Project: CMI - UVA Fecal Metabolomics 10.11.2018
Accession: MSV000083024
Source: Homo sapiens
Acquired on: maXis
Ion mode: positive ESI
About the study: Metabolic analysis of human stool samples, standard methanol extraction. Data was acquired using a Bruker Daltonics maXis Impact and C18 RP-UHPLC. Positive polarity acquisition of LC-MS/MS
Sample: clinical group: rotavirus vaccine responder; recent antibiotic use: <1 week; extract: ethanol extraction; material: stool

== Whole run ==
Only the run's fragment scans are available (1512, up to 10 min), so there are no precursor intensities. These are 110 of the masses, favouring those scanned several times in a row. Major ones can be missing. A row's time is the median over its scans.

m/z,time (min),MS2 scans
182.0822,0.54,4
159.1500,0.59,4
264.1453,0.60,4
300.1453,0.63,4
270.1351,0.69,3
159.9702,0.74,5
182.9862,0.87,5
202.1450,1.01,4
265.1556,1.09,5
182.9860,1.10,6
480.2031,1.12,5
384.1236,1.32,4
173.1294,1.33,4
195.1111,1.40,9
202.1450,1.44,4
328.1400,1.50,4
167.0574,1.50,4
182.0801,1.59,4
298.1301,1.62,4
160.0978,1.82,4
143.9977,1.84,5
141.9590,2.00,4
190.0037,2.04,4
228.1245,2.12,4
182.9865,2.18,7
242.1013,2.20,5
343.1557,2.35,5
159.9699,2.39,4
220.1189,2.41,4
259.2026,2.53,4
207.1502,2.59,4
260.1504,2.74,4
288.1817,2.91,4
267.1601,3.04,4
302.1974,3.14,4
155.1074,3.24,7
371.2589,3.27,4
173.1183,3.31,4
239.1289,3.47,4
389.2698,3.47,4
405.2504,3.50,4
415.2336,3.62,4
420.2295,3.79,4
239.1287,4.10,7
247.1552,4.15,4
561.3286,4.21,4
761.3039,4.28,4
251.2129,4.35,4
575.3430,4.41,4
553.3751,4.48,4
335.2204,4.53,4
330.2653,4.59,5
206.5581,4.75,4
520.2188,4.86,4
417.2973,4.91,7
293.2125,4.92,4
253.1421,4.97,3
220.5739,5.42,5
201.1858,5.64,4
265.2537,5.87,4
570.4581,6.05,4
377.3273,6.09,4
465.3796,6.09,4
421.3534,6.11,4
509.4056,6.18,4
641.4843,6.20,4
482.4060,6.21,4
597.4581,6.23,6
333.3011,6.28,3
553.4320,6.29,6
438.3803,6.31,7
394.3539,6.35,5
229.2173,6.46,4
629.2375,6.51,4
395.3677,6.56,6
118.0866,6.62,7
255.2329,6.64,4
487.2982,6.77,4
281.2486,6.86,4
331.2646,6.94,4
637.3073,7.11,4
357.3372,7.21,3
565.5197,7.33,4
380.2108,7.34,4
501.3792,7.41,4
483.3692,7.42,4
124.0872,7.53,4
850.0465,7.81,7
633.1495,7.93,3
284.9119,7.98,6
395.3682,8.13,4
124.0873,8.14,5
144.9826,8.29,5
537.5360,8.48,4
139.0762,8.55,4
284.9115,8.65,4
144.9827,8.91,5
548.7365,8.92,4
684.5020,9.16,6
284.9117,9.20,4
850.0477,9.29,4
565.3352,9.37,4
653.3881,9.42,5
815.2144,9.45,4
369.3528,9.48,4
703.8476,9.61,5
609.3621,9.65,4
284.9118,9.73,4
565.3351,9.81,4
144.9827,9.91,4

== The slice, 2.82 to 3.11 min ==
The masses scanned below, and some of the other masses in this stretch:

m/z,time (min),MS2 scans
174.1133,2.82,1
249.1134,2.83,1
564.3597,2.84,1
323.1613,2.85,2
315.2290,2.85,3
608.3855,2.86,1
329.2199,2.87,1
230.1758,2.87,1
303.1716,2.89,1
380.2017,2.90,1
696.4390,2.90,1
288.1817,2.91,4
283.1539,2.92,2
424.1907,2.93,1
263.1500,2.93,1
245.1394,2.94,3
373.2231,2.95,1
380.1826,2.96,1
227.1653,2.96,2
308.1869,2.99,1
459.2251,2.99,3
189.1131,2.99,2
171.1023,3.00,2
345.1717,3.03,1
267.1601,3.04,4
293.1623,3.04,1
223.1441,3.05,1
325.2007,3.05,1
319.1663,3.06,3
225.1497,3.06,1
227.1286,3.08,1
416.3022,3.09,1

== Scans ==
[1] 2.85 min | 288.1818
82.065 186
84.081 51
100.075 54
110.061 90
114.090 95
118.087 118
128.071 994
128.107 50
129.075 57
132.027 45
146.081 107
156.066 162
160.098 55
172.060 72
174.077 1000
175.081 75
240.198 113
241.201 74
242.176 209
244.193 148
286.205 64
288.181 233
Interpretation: Ion C14H26NO5+, likely [M+H]+ of C14H25NO5; structure open. Confidence 0.92. Class: Carboxylic acids and derivatives.
Annotated peaks:
- 82.065 C5H8N+
- 84.081 C5H10N+
- 110.061 C6H8NO+
- 118.087 C5H12NO2+
- 128.071 C6H10NO2+
- 128.107 C7H14NO+
- 146.081 C6H12NO3+
- 156.066 C7H10NO3+
- 160.098 C7H14NO3+
- 174.077 C7H12NO4+
- 242.176 C13H24NO3+ (loss of CH2O2)
- 288.181 C14H26NO5+ (precursor)

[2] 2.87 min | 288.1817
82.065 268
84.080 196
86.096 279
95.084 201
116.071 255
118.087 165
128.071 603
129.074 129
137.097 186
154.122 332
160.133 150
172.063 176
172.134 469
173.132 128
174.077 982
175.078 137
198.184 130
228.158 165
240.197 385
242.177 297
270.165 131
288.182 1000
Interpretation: Ion C14H26NO5+, likely [M+H]+ of C14H25NO5; structure open. Confidence 0.75.
Annotated peaks:
- 82.065 C5H8N+
- 86.096 C5H12N+
- 116.071 C5H10NO2+
- 118.087 C5H12NO2+
- 128.071 C6H10NO2+
- 137.097 C9H13O+
- 154.122 C9H16NO+
- 172.134 C9H18NO2+
- 174.077 C7H12NO4+
- 242.177 C13H24NO3+ (loss of CH2O2)
- 288.182 C14H26NO5+ (precursor)

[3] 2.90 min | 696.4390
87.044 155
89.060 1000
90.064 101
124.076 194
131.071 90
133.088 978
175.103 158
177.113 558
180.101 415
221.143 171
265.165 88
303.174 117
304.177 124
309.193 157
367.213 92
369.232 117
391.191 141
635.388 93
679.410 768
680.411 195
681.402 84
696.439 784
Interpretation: Likely HO-PEG15-OH, OCCOCCOCCOCCOCCOCCOCCOCCOCCOCCOCCOCCOCCOCCOCCO (C30H62O16, [M+NH4]+). Confidence 0.72. Class: Organooxygen compounds.
Ranked candidates for C30H62O16 [M+NH4]+:
- 72% HO-PEG15-OH, OCCOCCOCCOCCOCCOCCOCCOCCOCCOCCOCCOCCOCCOCCOCCO
- 28% something else
Annotated peaks:
- 87.044 C4H7O2+
- 89.060 C4H9O2+ (piece *CCOCCO)
- 131.071 C6H11O3+
- 177.113 C8H17O4+ (piece *CCOCCOCCOCCO)
- 265.165 C12H25O6+ (piece *CCOCCOCCOCCOCCOCCO)
- 304.177 C14H26NO6+
- 309.193 C14H29O7+ (piece *CCOCCOCCOCCOCCOCCOCCO)
- 367.213 C20H31O6+
- 369.232 C23H31NO3+•
- 635.388 C28H59O15+ (piece *OCCOCCOCCOCCOCCOCCOCCOCCOCCOCCOCCOCCOCCOCCO)
- 679.410 C30H63O16+ (loss of NH3)
- 696.439 C30H66NO16+ (precursor)

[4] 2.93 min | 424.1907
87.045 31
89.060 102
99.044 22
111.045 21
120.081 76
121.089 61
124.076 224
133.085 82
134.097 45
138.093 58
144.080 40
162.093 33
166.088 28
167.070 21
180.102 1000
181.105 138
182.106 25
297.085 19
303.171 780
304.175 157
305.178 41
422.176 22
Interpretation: Fragments with one fitting formula: 120.081 C8H10N+, 89.060 C4H9O2+. Formula: undetermined. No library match.

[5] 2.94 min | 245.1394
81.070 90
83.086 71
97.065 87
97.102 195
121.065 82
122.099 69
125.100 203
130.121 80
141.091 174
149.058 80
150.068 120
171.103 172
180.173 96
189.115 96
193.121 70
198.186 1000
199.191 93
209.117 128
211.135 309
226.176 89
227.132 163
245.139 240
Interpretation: Composition C12H21O5+; not identified further. A better scan would help confirm this.

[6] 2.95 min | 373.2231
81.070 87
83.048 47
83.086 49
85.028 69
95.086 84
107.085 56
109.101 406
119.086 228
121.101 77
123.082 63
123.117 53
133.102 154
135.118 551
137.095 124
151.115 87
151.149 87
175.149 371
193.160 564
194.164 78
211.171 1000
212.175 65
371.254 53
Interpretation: C19H32O7, [M+H]+, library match (level 2). SMILES CC1=C(CCC(C)OC2OC(CO)C(O)C(O)C2O)C(C)(C)CC(=O)C1 The spectrum does not separate it from 3,5,5-Trimethyl-4-[3-(beta-D-glucopyranosyloxy)butyl]-2-cyclohexene-1-one (CC1=CC(=O)CC(C)(C)C1CCC(C)OC1OC(CO)C(O)C(O)C1O).
Annotated peaks:
- 81.070 C6H9+
- 83.048 C5H7O+
- 83.086 C6H11+
- 85.028 C4H5O2+
- 95.086 C7H11+
- 107.085 C8H11+
- 109.101 C8H13+
- 119.086 C9H11+
- 121.101 C9H13+
- 123.117 C9H15+
- 133.102 C10H13+
- 135.118 C10H15+
- 151.149 C11H19+
- 175.149 C13H19+
- 193.160 C13H21O+

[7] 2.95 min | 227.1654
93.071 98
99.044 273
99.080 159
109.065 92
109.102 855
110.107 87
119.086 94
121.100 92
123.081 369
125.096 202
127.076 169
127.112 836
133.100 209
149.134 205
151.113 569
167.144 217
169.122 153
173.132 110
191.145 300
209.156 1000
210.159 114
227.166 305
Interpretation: Composition C13H23O3+; not identified further. May be an in-source fragment. Confidence 1.00.
Annotated peaks:
- 99.044 C5H7O2+
- 99.080 C6H11O+
- 109.065 C7H9O+
- 109.102 C8H13+
- 119.086 C9H11+
- 123.081 C8H11O+
- 125.096 C8H13O+
- 127.076 C7H11O2+
- 127.112 C8H15O+
- 149.134 C11H17+ (loss of C2H6O3)
- 151.113 C10H15O+ (loss of C3H8O2)
- 167.144 C11H19O+ (loss of C2H4O2)
- 169.122 C10H17O2+ (loss of C3H6O)
- 227.166 C13H23O3+ (precursor)

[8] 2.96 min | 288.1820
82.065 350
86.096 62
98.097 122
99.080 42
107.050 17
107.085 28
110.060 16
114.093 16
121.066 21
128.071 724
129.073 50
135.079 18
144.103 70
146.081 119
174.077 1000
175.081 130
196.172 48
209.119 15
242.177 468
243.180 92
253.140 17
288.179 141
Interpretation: Ion C14H26NO5+, likely [M+H]+ of C14H25NO5; structure open. Confidence 0.99. Class: Carboxylic acids and derivatives.
Annotated peaks:
- 82.065 C5H8N+
- 86.096 C5H12N+
- 98.097 C6H12N+
- 99.080 C6H11O+
- 128.071 C6H10NO2+
- 144.103 C7H14NO2+
- 146.081 C6H12NO3+
- 174.077 C7H12NO4+
- 242.177 C13H24NO3+ (loss of CH2O2)
- 288.179 C14H26NO5+ (precursor)

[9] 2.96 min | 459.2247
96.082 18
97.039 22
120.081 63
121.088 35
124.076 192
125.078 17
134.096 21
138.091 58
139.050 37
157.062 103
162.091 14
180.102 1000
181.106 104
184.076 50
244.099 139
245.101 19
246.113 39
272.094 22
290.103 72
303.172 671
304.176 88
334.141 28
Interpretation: Fragments with one fitting formula: 124.076 C7H10NO+, 120.081 C8H10N+. Formula: undetermined. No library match.

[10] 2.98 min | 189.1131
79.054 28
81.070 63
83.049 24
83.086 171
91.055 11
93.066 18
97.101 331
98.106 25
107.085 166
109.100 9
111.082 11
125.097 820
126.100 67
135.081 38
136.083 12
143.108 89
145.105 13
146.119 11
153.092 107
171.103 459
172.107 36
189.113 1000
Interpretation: [M+H]+ of Azelaic acid (C9H16O4); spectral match. C(CCCCC(=O)O)CCC(=O)O. Class: Fatty Acyls.
Annotated peaks:
- 83.086 C6H11+
- 97.101 C7H13+ (loss of C2H4O4)
- 107.085 C8H11+
- 125.097 C8H13O+ (loss of CH2O2 + H2O)
- 135.081 C9H11O+ (loss of 3 H2O)
- 143.108 C8H15O2+ (loss of CH2O2)
- 153.092 C9H13O2+ (loss of 2 H2O)
- 189.113 C9H17O4+ (precursor)

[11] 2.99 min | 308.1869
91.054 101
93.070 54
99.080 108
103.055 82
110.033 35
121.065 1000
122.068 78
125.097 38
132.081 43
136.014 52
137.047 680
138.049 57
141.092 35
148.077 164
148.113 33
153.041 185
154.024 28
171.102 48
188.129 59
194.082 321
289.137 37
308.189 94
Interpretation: Composition C17H26NO4+; not identified further. Confidence 0.99. Class: Carboxylic acids and derivatives.
Annotated peaks:
- 91.054 C7H7+
- 93.070 C7H9+
- 99.080 C6H11O+
- 103.055 C8H7+
- 121.065 C8H9O+
- 132.081 C9H10N+
- 137.047 C7H7NO2+•
- 148.077 C9H10NO+
- 171.102 C9H15O3+
- 188.129 C9H18NO3+
- 194.082 C10H12NO3+
- 308.189 C17H26NO4+ (precursor)

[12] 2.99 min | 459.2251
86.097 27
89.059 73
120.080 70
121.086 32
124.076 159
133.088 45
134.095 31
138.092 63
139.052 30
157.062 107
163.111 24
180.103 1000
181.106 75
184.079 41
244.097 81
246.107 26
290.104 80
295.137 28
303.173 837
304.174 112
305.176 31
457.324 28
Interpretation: Best ion formula, uncertain: C22H35O10+. This spectrum alone may not be enough to confirm it. Much of the strong signal is not assigned to this ion.

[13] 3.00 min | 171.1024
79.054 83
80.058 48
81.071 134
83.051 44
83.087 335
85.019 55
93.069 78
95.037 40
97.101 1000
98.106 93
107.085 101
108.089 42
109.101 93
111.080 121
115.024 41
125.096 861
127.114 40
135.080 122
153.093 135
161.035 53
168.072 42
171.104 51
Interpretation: Elutes with scan 10, and together they fit one molecule, C9H16O4, as [M+H]+ there and [M+H-H2O]+ here. So this ion is probably C9H15O3+.
Annotated peaks:
- 79.054 C6H7+ (loss of C3H8O3)
- 81.071 C6H9+ (loss of C3H6O3)
- 83.087 C6H11+ (loss of C3H4O3)
- 97.101 C7H13+ (loss of C2H2O3)
- 109.101 C8H13+ (loss of CH2O3)
- 111.080 C7H11O+ (loss of C2H4O2)
- 125.096 C8H13O+ (loss of CH2O2)
- 171.104 C9H15O3+ (precursor)

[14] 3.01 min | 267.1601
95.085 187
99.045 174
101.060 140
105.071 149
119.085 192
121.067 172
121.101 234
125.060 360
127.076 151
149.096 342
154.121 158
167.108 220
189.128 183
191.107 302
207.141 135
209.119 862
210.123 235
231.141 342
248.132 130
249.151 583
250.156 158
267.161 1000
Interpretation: Ion C15H23O4+, likely [M+H]+ of C15H22O4; structure open.

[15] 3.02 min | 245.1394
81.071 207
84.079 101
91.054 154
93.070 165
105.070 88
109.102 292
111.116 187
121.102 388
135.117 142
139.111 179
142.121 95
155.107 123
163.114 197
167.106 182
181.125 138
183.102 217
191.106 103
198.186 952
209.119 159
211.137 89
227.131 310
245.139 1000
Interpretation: Losses from the precursor: 2 H2O to 209.119, 3 H2O to 191.106. Fragments with one fitting formula: 155.107 C9H15O2+, 135.117 C10H15+, 121.102 C9H13+, 109.102 C8H13+, 93.070 C7H9+. Formula: undetermined. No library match.

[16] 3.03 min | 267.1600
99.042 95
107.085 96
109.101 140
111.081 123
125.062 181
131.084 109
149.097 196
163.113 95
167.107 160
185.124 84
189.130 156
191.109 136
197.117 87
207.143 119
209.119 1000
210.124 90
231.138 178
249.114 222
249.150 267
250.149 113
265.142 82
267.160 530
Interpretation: Composition C15H23O4+; not identified further. A better scan would help confirm this.

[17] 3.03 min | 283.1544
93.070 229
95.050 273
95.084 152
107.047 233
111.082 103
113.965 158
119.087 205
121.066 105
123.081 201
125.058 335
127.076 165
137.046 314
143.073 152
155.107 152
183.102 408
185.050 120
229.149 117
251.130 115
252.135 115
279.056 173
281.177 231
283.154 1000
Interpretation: Best ion formula, uncertain: C15H23O5+. A better scan would help confirm this.

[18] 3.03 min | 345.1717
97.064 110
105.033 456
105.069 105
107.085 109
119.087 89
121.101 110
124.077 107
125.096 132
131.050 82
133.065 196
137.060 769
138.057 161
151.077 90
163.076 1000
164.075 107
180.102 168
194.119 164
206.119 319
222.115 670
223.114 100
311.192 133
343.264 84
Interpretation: Composition C20H25O5+; not identified further. Confidence 0.99.
Ranked candidates:
- 26% Secoisolariciresinol, COc1cc(CC(CO)C(CO)Cc2ccc(O)c(OC)c2)ccc1O as [M+H-H2O]+
- 11% 3,4-Divanillyltetrahydrofuran, COc1cc(CC2COCC2Cc2ccc(O)c(OC)c2)ccc1O as [M+H]+
- 63% something else
Annotated peaks:
- 97.064 C6H9O+
- 105.069 C8H9+
- 107.085 C8H11+
- 119.087 C9H11+
- 121.101 C9H13+
- 125.096 C8H13O+
- 131.050 C9H7O+
- 133.065 C9H9O+
- 137.060 C8H9O2+
- 163.076 C10H11O2+

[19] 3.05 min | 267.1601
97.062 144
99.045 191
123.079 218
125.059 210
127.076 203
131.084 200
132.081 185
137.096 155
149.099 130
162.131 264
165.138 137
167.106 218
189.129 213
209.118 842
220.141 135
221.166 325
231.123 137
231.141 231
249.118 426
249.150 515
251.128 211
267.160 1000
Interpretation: Ion C15H23O4+, likely [M+H]+ of C15H22O4; structure open.

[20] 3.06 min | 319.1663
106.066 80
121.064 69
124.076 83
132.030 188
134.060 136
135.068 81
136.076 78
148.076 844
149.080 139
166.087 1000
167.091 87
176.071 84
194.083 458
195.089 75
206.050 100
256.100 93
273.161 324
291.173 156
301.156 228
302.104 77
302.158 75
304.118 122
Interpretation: Ion C17H23N2O4+, likely [M+H]+ of C17H22N2O4; structure open. Confidence 0.92.
Annotated peaks:
- 106.066 C7H8N+
- 121.064 C8H9O+
- 124.076 C7H10NO+
- 132.030 C4H6NO4+
- 134.060 C8H8NO+
- 136.076 C8H10NO+
- 148.076 C9H10NO+
- 166.087 C9H12NO2+
- 176.071 C10H10NO2+
- 273.161 C16H21N2O2+ (loss of CH2O2)
- 301.156 C17H21N2O3+ (loss of H2O)

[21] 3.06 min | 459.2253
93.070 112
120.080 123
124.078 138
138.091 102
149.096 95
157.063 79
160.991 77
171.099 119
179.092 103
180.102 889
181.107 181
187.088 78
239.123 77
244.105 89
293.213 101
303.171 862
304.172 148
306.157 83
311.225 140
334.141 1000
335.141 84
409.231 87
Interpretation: Fragments with one fitting formula: 93.070 C7H9+. Formula: undetermined. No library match.

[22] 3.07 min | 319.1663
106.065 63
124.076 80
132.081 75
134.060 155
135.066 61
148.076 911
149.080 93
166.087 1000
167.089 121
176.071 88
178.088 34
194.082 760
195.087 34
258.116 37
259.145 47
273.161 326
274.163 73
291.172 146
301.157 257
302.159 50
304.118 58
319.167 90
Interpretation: Ion C17H23N2O4+, likely [M+H]+ of C17H22N2O4; structure open. Confidence 0.96.
Annotated peaks:
- 106.065 C7H8N+
- 124.076 C7H10NO+
- 132.081 C9H10N+
- 134.060 C8H8NO+
- 148.076 C9H10NO+
- 166.087 C9H12NO2+
- 176.071 C10H10NO2+
- 194.082 C10H12NO3+
- 259.145 C15H19N2O2+ (loss of C2H4O2)
- 273.161 C16H21N2O2+ (loss of CH2O2)
- 291.172 C16H23N2O3+ (loss of CO)
- 301.157 C17H21N2O3+ (loss of H2O)
- 319.167 C17H23N2O4+ (precursor)

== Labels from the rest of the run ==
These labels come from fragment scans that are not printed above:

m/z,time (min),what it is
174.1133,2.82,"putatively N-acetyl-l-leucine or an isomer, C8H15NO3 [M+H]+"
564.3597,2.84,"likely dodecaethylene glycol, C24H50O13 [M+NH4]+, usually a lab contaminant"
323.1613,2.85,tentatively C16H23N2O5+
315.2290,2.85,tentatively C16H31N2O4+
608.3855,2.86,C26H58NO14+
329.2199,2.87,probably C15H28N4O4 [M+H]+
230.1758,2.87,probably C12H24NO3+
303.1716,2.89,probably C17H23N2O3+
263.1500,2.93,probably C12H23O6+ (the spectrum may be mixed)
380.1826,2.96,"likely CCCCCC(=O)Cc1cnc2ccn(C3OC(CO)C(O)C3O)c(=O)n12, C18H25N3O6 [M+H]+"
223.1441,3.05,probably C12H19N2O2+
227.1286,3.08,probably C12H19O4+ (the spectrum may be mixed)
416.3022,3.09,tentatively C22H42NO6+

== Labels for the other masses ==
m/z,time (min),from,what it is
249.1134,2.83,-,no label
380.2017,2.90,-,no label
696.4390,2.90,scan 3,"likely HO-PEG15-OH, C30H62O16 [M+NH4]+, usually a lab contaminant"
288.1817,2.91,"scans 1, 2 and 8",probably C14H25NO5 [M+H]+
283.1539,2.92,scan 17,tentatively C15H23O5+
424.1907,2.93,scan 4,no label
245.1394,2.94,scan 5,probably C12H21O5+
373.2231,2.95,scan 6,"putatively CC1=C(CCC(C)OC2OC(CO)C(O)C(O)C2O)C(C)(C)CC(=O)C1 or an isomer, C19H32O7 [M+H]+"
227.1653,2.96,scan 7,C13H23O3+
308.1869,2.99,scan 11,C17H26NO4+
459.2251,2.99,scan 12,tentatively C22H35O10+ (the spectrum may be mixed)
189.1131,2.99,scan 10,"putatively Azelaic acid, C9H16O4 [M+H]+"
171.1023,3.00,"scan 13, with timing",probably [M+H-H2O]+ of the molecule that gives 189.1131 (putatively Azelaic acid)
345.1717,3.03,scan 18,C20H25O5+
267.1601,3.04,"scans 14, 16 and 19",probably C15H22O4 [M+H]+
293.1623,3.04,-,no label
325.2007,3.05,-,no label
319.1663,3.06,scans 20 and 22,probably C17H22N2O4 [M+H]+
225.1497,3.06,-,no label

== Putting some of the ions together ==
- At 2.99 min, 2 masses probably come from one molecule, putatively Azelaic acid (C9H16O4): 189.1131 [M+H]+ and 171.1023 [M+H-H2O]+.